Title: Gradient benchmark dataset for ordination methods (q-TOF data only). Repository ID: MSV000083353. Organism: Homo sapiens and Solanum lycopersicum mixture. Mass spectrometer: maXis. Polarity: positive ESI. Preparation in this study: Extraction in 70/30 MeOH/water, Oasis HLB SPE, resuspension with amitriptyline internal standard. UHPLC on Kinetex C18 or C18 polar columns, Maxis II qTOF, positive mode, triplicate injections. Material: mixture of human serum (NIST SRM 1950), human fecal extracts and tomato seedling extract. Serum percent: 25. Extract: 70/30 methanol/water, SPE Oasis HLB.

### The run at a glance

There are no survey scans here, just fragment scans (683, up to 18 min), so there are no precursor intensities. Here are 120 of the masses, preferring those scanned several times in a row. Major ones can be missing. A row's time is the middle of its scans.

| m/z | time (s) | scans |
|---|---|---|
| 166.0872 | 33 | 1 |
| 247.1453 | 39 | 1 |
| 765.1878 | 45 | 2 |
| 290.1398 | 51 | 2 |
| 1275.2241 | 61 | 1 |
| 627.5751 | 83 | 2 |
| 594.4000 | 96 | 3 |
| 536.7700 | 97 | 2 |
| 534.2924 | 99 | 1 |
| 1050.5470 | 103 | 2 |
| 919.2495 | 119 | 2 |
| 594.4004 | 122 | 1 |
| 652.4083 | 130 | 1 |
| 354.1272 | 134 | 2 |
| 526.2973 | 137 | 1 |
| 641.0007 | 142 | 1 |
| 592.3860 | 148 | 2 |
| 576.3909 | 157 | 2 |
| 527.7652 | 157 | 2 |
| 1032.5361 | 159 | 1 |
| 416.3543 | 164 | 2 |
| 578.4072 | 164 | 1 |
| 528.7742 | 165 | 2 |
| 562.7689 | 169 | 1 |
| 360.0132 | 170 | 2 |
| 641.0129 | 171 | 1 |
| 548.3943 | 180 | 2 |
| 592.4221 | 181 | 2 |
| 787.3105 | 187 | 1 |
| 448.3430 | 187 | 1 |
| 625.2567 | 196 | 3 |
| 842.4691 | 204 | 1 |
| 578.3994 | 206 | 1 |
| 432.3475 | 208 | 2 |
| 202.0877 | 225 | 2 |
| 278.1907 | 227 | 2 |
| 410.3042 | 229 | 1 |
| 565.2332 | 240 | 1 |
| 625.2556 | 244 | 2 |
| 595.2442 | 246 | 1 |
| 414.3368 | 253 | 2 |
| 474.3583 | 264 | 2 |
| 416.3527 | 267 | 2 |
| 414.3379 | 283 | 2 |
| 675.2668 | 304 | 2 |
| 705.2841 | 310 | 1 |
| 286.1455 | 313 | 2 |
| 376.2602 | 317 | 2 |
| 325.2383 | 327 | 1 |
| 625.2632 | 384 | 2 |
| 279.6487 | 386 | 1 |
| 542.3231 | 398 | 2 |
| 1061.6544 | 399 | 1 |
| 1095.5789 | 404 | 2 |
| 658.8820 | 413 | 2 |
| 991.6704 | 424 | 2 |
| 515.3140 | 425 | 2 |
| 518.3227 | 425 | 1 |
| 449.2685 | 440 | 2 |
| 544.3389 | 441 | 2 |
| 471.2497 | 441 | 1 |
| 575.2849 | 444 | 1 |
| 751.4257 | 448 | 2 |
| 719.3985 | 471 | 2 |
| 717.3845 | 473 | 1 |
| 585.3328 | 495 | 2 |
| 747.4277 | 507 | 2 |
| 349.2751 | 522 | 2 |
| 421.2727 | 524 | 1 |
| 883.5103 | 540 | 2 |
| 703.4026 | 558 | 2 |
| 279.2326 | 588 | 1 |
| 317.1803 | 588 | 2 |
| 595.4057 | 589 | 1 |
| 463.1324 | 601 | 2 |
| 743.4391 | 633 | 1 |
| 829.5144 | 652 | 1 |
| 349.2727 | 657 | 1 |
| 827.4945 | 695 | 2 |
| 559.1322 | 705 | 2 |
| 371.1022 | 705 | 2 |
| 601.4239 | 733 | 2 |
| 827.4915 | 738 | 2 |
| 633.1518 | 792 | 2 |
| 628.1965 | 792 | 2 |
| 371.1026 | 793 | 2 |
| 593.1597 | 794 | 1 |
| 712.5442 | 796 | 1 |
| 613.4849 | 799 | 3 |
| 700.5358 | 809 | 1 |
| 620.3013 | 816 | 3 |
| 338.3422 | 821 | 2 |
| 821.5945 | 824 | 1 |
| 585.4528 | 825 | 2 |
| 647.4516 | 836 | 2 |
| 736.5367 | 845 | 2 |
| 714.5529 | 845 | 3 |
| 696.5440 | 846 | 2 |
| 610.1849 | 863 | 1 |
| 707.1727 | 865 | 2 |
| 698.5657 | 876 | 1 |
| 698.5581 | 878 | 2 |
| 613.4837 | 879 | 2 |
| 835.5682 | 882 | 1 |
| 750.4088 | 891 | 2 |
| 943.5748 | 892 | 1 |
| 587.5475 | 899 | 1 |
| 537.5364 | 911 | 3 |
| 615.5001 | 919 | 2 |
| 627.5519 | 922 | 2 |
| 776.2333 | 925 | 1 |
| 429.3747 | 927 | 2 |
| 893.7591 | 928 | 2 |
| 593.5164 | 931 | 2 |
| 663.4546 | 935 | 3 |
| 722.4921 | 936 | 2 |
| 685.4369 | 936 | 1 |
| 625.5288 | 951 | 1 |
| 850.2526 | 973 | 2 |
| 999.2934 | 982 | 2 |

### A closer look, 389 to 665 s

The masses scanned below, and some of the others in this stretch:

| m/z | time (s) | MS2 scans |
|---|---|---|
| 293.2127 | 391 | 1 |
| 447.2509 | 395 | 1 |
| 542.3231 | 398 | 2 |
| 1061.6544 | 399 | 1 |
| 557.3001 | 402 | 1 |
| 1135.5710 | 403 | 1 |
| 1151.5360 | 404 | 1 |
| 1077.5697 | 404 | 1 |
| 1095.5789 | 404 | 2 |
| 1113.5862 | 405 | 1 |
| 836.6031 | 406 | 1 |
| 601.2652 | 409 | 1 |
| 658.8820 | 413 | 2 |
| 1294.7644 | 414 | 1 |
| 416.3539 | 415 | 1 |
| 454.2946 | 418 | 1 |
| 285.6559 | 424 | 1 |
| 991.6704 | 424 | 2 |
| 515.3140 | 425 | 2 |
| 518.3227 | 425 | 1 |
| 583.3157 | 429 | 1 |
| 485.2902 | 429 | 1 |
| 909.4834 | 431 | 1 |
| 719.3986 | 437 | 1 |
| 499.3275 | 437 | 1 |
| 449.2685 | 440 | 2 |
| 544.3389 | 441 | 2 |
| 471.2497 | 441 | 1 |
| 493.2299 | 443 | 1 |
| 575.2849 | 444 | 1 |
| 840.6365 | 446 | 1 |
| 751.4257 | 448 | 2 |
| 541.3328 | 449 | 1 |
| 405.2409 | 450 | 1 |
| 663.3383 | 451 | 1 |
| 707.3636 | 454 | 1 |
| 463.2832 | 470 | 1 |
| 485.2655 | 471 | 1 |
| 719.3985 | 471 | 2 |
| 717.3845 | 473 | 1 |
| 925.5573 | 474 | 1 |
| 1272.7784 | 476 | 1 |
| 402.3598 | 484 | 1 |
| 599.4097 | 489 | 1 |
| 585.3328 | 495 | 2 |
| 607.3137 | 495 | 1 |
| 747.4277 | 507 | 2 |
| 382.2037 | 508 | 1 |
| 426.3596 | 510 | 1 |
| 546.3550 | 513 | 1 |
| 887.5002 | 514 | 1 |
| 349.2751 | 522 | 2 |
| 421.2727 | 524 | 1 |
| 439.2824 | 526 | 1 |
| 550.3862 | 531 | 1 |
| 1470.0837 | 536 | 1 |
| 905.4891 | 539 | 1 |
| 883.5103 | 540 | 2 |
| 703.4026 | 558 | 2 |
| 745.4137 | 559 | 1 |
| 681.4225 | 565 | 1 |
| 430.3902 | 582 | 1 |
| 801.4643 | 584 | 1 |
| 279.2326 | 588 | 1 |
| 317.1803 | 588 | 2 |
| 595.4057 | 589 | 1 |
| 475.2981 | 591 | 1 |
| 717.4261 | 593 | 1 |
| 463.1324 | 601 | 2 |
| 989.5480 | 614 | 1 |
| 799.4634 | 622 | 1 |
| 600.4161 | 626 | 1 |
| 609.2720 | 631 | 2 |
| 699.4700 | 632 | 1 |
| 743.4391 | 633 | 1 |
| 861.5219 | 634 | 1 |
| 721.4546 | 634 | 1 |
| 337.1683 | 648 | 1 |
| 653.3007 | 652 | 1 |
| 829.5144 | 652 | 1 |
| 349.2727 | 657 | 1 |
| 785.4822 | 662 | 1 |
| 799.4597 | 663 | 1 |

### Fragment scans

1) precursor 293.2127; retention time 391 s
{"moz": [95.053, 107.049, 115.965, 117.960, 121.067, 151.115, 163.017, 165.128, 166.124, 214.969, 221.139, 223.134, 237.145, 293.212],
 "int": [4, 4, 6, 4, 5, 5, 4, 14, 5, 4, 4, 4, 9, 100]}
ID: Tentative composition C18H29O3+. This spectrum alone may not be enough to confirm it.

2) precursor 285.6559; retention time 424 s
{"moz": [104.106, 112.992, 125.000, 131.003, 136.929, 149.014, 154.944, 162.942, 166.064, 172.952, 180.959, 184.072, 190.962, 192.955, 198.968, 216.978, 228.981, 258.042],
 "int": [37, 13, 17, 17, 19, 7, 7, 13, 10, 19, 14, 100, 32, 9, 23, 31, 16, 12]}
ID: Unknown.

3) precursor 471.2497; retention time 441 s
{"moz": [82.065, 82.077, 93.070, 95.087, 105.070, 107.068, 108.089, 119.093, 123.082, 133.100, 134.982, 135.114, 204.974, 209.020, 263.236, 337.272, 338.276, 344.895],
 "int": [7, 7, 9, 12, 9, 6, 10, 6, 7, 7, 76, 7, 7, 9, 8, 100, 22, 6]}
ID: [M+Na]+ of C22H41O7P; a weak lead is CCCCCC=CCC=CCCCCCCCC(=O)OCC(O)COP(=O)(O)OC or something close to it.
Peak assignments:
  93.070 = C7H9+
  95.087 = C7H11+
  105.070 = C8H9+
  134.982 = CH5NaO4P+
Chance of each structure for C22H41O7P [M+Na]+:
  31% CCCCCC=CCC=CCCCCCCCC(=O)OCC(O)COP(=O)(O)OC
  6% CCCCCC=CCC=CCCCCCCCC(=O)OC(CO)COP(=O)(O)OC (in silico)
  63% other

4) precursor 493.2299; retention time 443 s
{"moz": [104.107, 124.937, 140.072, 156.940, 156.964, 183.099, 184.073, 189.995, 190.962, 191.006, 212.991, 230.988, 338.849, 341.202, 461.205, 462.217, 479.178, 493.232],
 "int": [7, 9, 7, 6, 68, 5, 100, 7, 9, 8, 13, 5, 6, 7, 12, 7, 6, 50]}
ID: Elutes with scan 3, and together they fit one molecule, C22H41O7P, as [M+Na]+ there and [M+2Na-H]+ here. Going by this scan only: Mass differences fit CH4O to 461.205. Small ions: 104.107 C5H14NO+.

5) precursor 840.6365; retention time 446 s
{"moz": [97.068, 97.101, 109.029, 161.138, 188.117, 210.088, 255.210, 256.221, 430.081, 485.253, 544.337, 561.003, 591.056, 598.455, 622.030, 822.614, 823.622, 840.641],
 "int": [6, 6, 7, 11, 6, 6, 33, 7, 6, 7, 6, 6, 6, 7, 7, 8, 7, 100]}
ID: Small ions: 109.029 C6H5O2+, 97.101 C7H13+.

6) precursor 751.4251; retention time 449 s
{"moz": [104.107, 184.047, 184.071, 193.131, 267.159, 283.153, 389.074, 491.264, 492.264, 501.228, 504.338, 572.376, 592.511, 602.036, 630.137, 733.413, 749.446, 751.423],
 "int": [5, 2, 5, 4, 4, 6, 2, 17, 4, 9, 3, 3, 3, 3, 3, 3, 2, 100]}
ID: Mass differences fit H2O to 733.413. Small ions: 104.107 C5H14NO+.

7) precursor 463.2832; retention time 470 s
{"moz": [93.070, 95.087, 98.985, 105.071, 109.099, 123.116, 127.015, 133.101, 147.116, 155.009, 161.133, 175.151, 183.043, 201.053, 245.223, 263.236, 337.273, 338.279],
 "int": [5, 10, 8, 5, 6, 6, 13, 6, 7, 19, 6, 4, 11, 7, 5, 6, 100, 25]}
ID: [M+H]+ of C23H43O7P; a weak lead is CCCCCC=CCC=CCCCCCCCC(=O)OCC(O)COP(=O)(O)OCC or something close to it. Likely class: Glycerophospholipids.
Peak assignments:
  93.070 = C7H9+
  95.087 = C7H11+
  98.985 = H4O4P+
  105.071 = C8H9+
  123.116 = C9H15+
  127.015 = C2H8O4P+
  133.101 = C10H13+
  147.116 = C11H15+
  161.133 = C12H17+
  183.043 = C5H12O5P+
  201.053 = C5H14O6P+
  263.236 = C18H31O+
  337.273 = C21H37O3+
Chance of each structure for C23H43O7P [M+H]+:
  24% CCCCCC=CCC=CCCCCCCCC(=O)OCC(O)COP(=O)(O)OCC
  5% CCCCCC=CCC=CCCCCCCCC(=O)OC(CO)COP(=O)(O)OCC (in silico)
  71% other

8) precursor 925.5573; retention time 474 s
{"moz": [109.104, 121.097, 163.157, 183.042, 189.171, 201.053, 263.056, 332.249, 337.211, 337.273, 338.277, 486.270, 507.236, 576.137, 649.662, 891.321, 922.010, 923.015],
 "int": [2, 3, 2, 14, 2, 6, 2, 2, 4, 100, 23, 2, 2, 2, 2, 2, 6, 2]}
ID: Appears at about the same time as scan 7, and the two masses fit one molecule, C23H43O7P, as [M+H]+ there and [2M+H]+ here. [2M+H]+ of C23H43O7P; a weak lead is CCCCCC=CCC=CCCCCCCCC(=O)OCC(O)COP(=O)(O)OCC or something close to it. This ion alone may not settle the call.
Peak assignments:
  183.042 = C5H12O5P+
  337.273 = C21H37O3+

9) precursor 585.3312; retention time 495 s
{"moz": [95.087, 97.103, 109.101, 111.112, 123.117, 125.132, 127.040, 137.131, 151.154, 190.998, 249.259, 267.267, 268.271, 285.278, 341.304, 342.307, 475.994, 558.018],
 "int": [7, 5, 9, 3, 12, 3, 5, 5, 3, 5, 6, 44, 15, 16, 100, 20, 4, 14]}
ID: Likely the lipid SQMG 18:0 (C27H52O11S, [M+H]+).
Peak assignments:
  109.101 = C8H13+
  123.117 = C9H15+
  127.040 = C6H7O3+
  249.259 = C18H33+
  267.267 = C18H35O+
  285.278 = C18H37O2+
  341.304 = C21H41O3+

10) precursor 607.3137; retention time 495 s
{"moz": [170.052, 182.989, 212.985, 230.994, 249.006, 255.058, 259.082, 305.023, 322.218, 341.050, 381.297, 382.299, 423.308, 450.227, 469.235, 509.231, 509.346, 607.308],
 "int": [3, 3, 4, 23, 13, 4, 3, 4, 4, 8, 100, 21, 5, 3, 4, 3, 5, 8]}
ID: Comes out with scan 9, and the two masses fit one molecule, C27H52O11S, as [M+H]+ there and [M+Na]+ here. Likely the lipid SQMG 18:0 (C27H52O11S, [M+Na]+).
Peak assignments:
  341.050 = C9H18NaO10S+
  381.297 = C21H42NaO4+
  509.346 = C27H50NaO7+
  607.308 = C27H52NaO11S+ precursor

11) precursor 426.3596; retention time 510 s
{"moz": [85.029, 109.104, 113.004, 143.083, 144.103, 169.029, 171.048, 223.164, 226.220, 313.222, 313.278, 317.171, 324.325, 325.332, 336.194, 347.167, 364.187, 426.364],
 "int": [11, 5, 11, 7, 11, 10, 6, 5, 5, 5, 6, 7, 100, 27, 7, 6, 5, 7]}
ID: Tentative composition C25H48NO4+. Likely class: Fatty Acyls.
Peak assignments:
  85.029 = C4H5O2+
  144.103 = C7H14NO2+
  324.325 = C21H42NO+

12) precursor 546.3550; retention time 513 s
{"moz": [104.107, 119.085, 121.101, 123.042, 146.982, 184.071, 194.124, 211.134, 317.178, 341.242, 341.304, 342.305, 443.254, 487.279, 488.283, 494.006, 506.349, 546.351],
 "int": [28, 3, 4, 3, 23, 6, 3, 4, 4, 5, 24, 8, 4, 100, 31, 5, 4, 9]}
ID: A weak lead: LPC 18:0, C26H54NO7P, [M+Na]+.
Peak assignments:
  104.107 = C5H14NO+
  146.982 = C2H5NaO4P+
  211.134 = C12H19O3+
  341.304 = C21H41O3+
  487.279 = C23H45NaO7P+
  546.351 = C26H54NNaO7P+ precursor

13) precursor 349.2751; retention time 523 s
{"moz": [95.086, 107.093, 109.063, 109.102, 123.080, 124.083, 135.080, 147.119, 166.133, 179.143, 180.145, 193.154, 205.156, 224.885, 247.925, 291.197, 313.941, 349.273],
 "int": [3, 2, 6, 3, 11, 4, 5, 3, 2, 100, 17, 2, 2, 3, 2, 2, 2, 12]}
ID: Ion C22H37O3+, likely [M+H]+ of C22H36O3; structure open. This scan alone may not settle the call.
Peak assignments:
  123.080 = C8H11O+
  135.080 = C9H11O+
  179.143 = C12H19O+
  349.273 = C22H37O3+ precursor

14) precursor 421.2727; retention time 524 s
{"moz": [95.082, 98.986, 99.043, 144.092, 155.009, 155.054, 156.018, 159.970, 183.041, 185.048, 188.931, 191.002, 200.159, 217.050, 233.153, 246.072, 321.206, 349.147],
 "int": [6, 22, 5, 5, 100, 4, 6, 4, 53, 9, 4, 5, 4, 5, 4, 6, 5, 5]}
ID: Tentative composition C21H42O6P+. This scan alone may not settle the call.

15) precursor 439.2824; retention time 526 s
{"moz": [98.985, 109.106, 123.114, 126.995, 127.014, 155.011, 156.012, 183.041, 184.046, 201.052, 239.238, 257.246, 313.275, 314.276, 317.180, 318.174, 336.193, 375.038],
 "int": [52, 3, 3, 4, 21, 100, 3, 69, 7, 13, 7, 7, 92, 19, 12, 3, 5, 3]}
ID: [M+H]+ of C21H43O7P; a weak lead is CCCCCCCCCCCCCCCC(=O)OCC(O)COP(=O)(O)OCC or something close to it. Likely class: Glycerophospholipids.
Peak assignments:
  98.985 = H4O4P+
  155.011 = C3H8O5P+
  183.041 = C5H12O5P+
  201.052 = C5H14O6P+
  239.238 = C16H31O+
  257.246 = C16H33O2+
  313.275 = C19H37O3+
Chance of each structure for C21H43O7P [M+H]+:
  39% CCCCCCCCCCCCCCCC(=O)OCC(O)COP(=O)(O)OCC
  7% CCCCCCCCCCCCCCCC(=O)OCC(O)COP(=O)(OC)OC
  54% other

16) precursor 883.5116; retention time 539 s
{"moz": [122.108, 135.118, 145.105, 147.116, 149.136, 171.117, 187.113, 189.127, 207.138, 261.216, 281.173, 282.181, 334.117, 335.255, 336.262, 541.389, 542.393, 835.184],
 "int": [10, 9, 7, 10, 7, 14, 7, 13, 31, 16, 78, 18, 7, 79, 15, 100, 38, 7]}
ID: Tentative composition C46H75O16+. This ion alone may not settle the call.
Peak assignments:
  135.118 = C10H15+
  171.117 = C13H15+
  189.127 = C13H17O+
  207.138 = C13H19O2+
  281.173 = C16H25O4+
  282.181 = C16H26O4+•
  541.389 = C34H53O5+

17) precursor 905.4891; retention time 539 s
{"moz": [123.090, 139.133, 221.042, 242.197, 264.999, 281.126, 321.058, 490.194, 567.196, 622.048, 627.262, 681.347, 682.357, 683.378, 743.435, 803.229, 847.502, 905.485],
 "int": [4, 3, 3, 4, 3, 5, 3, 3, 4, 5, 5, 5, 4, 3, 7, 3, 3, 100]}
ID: Tentative composition C46H74NaO16+.
Peak assignments:
  221.042 = C9H10NaO5+
  321.058 = C13H14NaO8+
  567.196 = C23H35O16+
  683.378 = C37H56NaO10+
  743.435 = C40H64NaO11+
  905.485 = C46H74NaO16+ precursor

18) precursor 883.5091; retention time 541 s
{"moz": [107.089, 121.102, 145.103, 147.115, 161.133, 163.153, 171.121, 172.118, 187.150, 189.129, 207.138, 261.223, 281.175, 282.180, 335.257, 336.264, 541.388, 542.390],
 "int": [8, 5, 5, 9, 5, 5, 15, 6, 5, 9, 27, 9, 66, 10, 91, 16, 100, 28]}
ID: Ion C46H75O16+, likely [M+H]+ of C46H74O16; structure open.
Peak assignments:
  121.102 = C9H13+
  161.133 = C12H17+
  207.138 = C13H19O2+
  261.223 = C18H29O+
  281.175 = C16H25O4+
  335.257 = C21H35O3+
  541.388 = C34H53O5+

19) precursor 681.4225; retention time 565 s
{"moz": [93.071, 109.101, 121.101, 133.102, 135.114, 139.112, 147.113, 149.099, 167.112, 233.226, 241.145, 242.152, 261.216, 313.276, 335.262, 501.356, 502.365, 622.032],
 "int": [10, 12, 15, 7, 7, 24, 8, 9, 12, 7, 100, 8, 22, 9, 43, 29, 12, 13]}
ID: Tentative composition C37H61O11+.
Peak assignments:
  93.071 = C7H9+
  109.101 = C8H13+
  121.101 = C9H13+
  133.102 = C10H13+
  139.112 = C9H15O+
  233.226 = C17H29+
  241.145 = C13H21O4+
  313.276 = C19H37O3+
  501.356 = C31H49O5+
  502.365 = C31H50O5+•

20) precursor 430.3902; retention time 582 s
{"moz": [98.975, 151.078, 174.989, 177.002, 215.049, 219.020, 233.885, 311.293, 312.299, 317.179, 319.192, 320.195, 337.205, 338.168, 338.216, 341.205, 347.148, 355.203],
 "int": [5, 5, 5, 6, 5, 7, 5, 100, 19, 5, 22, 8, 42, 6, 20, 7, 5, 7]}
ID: Tentative composition C25H52NO4+. Some main peaks are unassigned, so the spectrum may be mixed.

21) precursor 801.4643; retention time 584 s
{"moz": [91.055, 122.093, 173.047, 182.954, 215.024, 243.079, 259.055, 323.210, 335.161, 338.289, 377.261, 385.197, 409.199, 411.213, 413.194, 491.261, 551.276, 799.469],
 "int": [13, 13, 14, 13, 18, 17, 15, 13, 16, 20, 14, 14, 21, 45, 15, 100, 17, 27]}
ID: Small ions: 91.055 C7H7+.

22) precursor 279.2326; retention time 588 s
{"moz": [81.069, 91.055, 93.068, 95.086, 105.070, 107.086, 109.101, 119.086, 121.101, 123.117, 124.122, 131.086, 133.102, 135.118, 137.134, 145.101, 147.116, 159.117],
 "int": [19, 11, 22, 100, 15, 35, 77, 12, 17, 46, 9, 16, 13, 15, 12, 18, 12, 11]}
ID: Likely the lipid FA 18:3 (C18H30O2, [M+H]+).
Peak assignments:
  81.069 = C6H9+
  91.055 = C7H7+
  95.086 = C7H11+
  105.070 = C8H9+
  107.086 = C8H11+
  109.101 = C8H13+
  119.086 = C9H11+
  121.101 = C9H13+
  123.117 = C9H15+
  131.086 = C10H11+
  133.102 = C10H13+
  135.118 = C10H15+
  145.101 = C11H13+

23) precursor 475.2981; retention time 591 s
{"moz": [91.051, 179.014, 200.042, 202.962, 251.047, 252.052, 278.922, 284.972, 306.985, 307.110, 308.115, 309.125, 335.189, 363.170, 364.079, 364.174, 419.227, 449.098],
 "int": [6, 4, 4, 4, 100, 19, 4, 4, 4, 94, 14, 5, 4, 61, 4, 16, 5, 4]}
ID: Ion C28H44O4P+, likely [M+H]+ of C28H43O4P; structure open. Likely class: Organic phosphoric acids and derivatives.
Peak assignments:
  251.047 = C12H12O4P+
  307.110 = C16H20O4P+
  309.125 = C16H22O4P+
  363.170 = C20H28O4P+

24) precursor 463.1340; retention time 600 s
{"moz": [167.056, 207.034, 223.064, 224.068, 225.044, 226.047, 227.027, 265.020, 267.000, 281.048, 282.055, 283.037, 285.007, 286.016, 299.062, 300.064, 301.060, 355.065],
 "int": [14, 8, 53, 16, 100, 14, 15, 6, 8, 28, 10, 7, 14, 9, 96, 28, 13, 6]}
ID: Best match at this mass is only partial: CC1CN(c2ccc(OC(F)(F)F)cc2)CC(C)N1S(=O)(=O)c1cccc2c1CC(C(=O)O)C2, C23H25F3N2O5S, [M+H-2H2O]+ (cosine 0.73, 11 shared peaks).

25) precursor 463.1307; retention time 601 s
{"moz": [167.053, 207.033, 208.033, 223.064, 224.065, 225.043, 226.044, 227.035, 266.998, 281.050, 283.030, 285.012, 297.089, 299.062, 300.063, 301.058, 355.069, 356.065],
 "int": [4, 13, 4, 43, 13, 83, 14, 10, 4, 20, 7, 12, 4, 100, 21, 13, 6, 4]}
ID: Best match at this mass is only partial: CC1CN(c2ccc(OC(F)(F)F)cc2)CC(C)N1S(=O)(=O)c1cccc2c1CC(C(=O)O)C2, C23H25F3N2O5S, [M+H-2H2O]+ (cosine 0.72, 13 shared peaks).

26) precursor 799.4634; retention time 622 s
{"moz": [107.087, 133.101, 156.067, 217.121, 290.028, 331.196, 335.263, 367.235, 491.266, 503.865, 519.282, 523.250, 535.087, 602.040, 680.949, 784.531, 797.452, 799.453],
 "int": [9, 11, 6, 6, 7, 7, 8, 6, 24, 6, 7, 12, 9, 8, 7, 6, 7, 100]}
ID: Small ions: 133.101 C10H13+.

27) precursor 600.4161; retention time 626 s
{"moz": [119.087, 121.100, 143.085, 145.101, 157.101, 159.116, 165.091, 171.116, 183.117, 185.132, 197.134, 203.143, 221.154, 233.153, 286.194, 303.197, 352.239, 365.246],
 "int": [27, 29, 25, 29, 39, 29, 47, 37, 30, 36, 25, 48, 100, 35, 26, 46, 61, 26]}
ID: Small ions: 157.101 C12H13+, 145.101 C11H13+, 143.085 C11H11+, 119.087 C9H11+.

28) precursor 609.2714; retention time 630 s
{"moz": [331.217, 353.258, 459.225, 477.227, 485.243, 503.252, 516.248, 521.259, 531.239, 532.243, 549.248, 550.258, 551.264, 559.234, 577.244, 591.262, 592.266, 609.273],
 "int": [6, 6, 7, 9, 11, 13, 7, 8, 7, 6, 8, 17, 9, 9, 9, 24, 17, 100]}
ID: Tentative composition C35H37N4O6+. Likely class: Tetrapyrroles and derivatives.
Peak assignments:
  331.217 = C23H27N2+
  459.225 = C23H31N4O6+
  485.243 = C30H33N2O4+
  516.248 = C30H34N3O5+
  521.259 = C34H35NO4+•
  531.239 = C33H31N4O3+
  532.243 = C30H34N3O6+
  549.248 = C33H33N4O4+
  551.264 = C33H35N4O4+
  559.234 = C34H31N4O4+
  577.244 = C34H33N4O5+
  591.262 = C35H35N4O5+
  592.266 = C35H36N4O5+•
  609.273 = C35H37N4O6+ precursor

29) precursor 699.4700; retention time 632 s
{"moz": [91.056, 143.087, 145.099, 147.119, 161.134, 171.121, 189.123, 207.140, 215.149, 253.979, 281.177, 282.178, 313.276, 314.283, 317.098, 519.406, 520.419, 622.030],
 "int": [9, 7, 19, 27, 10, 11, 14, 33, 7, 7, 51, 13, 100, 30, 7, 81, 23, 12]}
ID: Mass differences fit C6H12O6 to 519.406. Small ions: 161.134 C12H17+.

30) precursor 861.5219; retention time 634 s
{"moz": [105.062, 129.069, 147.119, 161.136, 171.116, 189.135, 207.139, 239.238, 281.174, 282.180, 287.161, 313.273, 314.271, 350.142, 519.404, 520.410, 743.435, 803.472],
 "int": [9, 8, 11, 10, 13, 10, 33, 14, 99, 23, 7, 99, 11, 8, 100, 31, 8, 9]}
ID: Small ions: 171.116 C13H15+.

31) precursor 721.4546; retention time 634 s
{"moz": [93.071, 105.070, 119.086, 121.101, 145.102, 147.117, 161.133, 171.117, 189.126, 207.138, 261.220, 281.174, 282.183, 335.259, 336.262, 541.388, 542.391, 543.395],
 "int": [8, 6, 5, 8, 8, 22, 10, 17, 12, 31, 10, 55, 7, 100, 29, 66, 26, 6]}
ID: Mass differences fit C6H12O6 to 541.388. Small ions: 171.117 C13H15+, 161.133 C12H17+, 147.117 C11H15+, 145.102 C11H13+, 119.086 C9H11+, 105.070 C8H9+, 93.071 C7H9+.

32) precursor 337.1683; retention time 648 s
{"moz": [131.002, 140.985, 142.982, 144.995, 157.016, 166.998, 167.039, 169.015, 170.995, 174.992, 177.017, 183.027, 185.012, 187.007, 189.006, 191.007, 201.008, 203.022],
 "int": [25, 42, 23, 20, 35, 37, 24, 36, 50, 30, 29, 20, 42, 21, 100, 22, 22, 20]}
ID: Likely metal adduct ion.

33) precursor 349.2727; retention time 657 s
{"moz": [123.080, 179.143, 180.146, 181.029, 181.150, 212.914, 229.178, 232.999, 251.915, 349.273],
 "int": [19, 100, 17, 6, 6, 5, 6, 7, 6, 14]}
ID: [M+H]+ of C22H36O3; a weak lead is 12,15-Epoxy-13,14-dimethyleicosa-10,12,14-trienoic acid, CCCCCc1oc(C=CCCCCCCCCC(=O)O)c(C)c1C or something close to it.
Peak assignments:
  123.080 = C8H11O+
  179.143 = C12H19O+
  229.178 = C13H25O3+
  349.273 = C22H37O3+ precursor
Chance of each structure for C22H36O3 [M+H]+:
  31% 12,15-Epoxy-13,14-dimethyleicosa-10,12,14-trienoic acid, CCCCCc1oc(C=CCCCCCCCCC(=O)O)c(C)c1C
  4% 10-(4-octylfuran-3-yl)dec-8-enoic acid, CCCCCCCCc1cocc1CC=CCCCCCCC(=O)O
  65% other

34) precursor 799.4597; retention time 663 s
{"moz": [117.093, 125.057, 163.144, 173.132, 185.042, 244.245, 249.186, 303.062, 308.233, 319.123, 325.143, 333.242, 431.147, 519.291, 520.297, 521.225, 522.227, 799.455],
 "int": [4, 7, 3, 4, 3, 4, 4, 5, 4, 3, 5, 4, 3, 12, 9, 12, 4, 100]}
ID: Ion C43H68NaO12+, likely [M+Na]+ of C43H68O12; structure open. This scan alone may not settle the call.
Peak assignments:
  125.057 = C5H10NaO2+
  173.132 = C13H17+
  185.042 = C6H10NaO5+
  249.186 = C16H25O2+
  319.123 = C10H23O11+
  519.291 = C27H44NaO8+
  799.455 = C43H68NaO12+ precursor

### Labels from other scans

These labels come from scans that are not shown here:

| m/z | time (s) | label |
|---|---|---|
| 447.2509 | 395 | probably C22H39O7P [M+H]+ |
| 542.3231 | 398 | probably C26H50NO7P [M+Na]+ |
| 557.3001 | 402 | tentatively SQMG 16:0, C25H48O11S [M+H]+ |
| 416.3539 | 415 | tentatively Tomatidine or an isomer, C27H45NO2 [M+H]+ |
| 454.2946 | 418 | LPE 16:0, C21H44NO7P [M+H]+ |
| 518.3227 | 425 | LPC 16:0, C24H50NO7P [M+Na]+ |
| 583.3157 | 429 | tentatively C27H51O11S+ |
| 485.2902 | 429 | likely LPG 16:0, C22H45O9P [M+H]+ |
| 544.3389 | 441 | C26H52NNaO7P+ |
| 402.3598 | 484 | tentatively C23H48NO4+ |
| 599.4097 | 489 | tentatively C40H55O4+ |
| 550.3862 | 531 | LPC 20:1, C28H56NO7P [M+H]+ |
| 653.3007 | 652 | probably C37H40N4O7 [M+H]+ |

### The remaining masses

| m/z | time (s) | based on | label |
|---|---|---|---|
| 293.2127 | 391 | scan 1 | tentatively C18H29O3+ |
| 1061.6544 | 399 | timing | probably [2M+Na]+ of the molecule that gives 542.3231 (C26H50NO7P) |
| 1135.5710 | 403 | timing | probably [2M+Na]+ of the molecule that gives 557.3001 (tentatively SQMG 16:0) |
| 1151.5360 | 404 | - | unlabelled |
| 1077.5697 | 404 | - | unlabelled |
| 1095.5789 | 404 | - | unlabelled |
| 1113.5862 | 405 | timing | probably [2M+H]+ of the molecule that gives 557.3001 (tentatively SQMG 16:0) |
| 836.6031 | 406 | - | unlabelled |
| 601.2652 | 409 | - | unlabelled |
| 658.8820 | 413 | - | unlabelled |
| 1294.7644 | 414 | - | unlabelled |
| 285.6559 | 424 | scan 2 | unlabelled |
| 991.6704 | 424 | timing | probably [2M+H]+ of the molecule that gives 518.3227 (LPC 16:0) |
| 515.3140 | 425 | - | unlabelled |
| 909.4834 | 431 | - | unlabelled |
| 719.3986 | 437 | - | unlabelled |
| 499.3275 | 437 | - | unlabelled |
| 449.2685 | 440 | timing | probably [M+H]+ of the molecule that gives 471.2497 (tentatively CCCCCC=CCC=CCCCCCCCC(=O)OCC(O)COP(=O)(O)OC or an isomer) |
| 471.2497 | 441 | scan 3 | tentatively CCCCCC=CCC=CCCCCCCCC(=O)OCC(O)COP(=O)(O)OC or an isomer, C22H41O7P [M+Na]+ |
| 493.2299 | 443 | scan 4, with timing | probably [M+2Na-H]+ of the molecule that gives 471.2497 (tentatively CCCCCC=CCC=CCCCCCCCC(=O)OCC(O)COP(=O)(O)OC or an isomer) |
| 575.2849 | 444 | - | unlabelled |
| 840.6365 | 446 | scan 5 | unlabelled |
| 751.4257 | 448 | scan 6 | unlabelled |
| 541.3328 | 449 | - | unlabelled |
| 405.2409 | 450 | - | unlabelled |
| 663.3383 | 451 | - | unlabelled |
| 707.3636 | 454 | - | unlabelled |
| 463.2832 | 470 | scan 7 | tentatively CCCCCC=CCC=CCCCCCCCC(=O)OCC(O)COP(=O)(O)OCC or an isomer, C23H43O7P [M+H]+ |
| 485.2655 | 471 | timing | probably [M+Na]+ of the molecule that gives 463.2832 (tentatively CCCCCC=CCC=CCCCCCCCC(=O)OCC(O)COP(=O)(O)OCC or an isomer) |
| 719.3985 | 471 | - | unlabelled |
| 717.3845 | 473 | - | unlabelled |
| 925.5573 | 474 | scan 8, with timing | probably [2M+H]+ of the molecule that gives 463.2832 (tentatively CCCCCC=CCC=CCCCCCCCC(=O)OCC(O)COP(=O)(O)OCC or an isomer) |
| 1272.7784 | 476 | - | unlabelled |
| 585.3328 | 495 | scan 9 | likely SQMG 18:0, C27H52O11S [M+H]+ |
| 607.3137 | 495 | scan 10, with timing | probably [M+Na]+ of the molecule that gives 585.3328 (likely SQMG 18:0) |
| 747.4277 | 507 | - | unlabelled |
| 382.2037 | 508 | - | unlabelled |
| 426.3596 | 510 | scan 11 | tentatively C25H48NO4+ |
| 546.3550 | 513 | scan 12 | tentatively LPC 18:0, C26H54NO7P [M+Na]+ |
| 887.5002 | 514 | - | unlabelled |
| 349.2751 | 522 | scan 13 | probably C22H36O3 [M+H]+ |
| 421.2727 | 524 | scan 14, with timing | probably [M+H-H2O]+ of the molecule that gives 439.2824 (tentatively CCCCCCCCCCCCCCCC(=O)OCC(O)COP(=O)(O)OCC or an isomer) |
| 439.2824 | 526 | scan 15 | tentatively CCCCCCCCCCCCCCCC(=O)OCC(O)COP(=O)(O)OCC or an isomer, C21H43O7P [M+H]+ |
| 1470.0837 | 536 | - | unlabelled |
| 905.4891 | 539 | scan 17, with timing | probably [M+Na]+ of the molecule that gives 883.5103 (C46H74O16) |
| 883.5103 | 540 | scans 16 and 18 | probably C46H74O16 [M+H]+ |
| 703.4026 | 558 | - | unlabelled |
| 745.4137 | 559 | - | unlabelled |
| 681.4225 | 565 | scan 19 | tentatively C37H61O11+ |
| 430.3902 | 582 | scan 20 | tentatively C25H52NO4+ (the spectrum may be mixed) |
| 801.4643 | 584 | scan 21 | unlabelled |
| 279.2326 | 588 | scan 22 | likely FA 18:3, C18H30O2 [M+H]+ |
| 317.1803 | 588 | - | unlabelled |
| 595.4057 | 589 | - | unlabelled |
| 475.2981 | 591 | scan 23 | probably C28H43O4P [M+H]+ |
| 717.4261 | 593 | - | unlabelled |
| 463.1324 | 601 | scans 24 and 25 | unlabelled |
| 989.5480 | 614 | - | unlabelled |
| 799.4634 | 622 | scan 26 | unlabelled |
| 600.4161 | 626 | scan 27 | unlabelled |
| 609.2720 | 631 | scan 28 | tentatively C35H37N4O6+ |
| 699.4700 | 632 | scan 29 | unlabelled |
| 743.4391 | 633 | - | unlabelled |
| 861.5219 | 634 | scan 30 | unlabelled |
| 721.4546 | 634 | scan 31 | unlabelled |
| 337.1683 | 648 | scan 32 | probably a metal adduct ion |
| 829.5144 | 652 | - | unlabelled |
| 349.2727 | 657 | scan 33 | tentatively 12,15-Epoxy-13,14-dimethyleicosa-10,12,14-trienoic acid or an isomer, C22H36O3 [M+H]+ |
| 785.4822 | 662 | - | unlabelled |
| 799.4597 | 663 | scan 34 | probably C43H68O12 [M+Na]+ |

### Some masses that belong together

- At 398 s, 2 masses probably come from one molecule, C26H50NO7P: 542.3231 [M+Na]+ and 1061.6544 [2M+Na]+.
- At 402 s, 3 masses probably come from one molecule, tentatively SQMG 16:0 (C25H48O11S): 557.3001 [M+H]+, 1113.5862 [2M+H]+ and 1135.5710 [2M+Na]+.
- At 425 s, 2 masses probably come from one molecule, LPC 16:0 (C24H50NO7P): 518.3227 [M+Na]+ and 991.6704 [2M+H]+.
- At 441 s, 3 masses probably come from one molecule, tentatively CCCCCC=CCC=CCCCCCCCC(=O)OCC(O)COP(=O)(O)OC or an isomer (C22H41O7P): 471.2497 [M+Na]+, 449.2685 [M+H]+ and 493.2299 [M+2Na-H]+.
- At 470 s, 3 masses probably come from one molecule, tentatively CCCCCC=CCC=CCCCCCCCC(=O)OCC(O)COP(=O)(O)OCC or an isomer (C23H43O7P): 463.2832 [M+H]+, 485.2655 [M+Na]+ and 925.5573 [2M+H]+.
- At 495 s, 2 masses probably come from one molecule, likely SQMG 18:0 (C27H52O11S): 585.3328 [M+H]+ and 607.3137 [M+Na]+.
- At 526 s, 2 masses probably come from one molecule, tentatively CCCCCCCCCCCCCCCC(=O)OCC(O)COP(=O)(O)OCC or an isomer (C21H43O7P): 439.2824 [M+H]+ and 421.2727 [M+H-H2O]+.
- At 540 s, 2 masses probably come from one molecule, C46H74O16: 883.5103 [M+H]+ and 905.4891 [M+Na]+.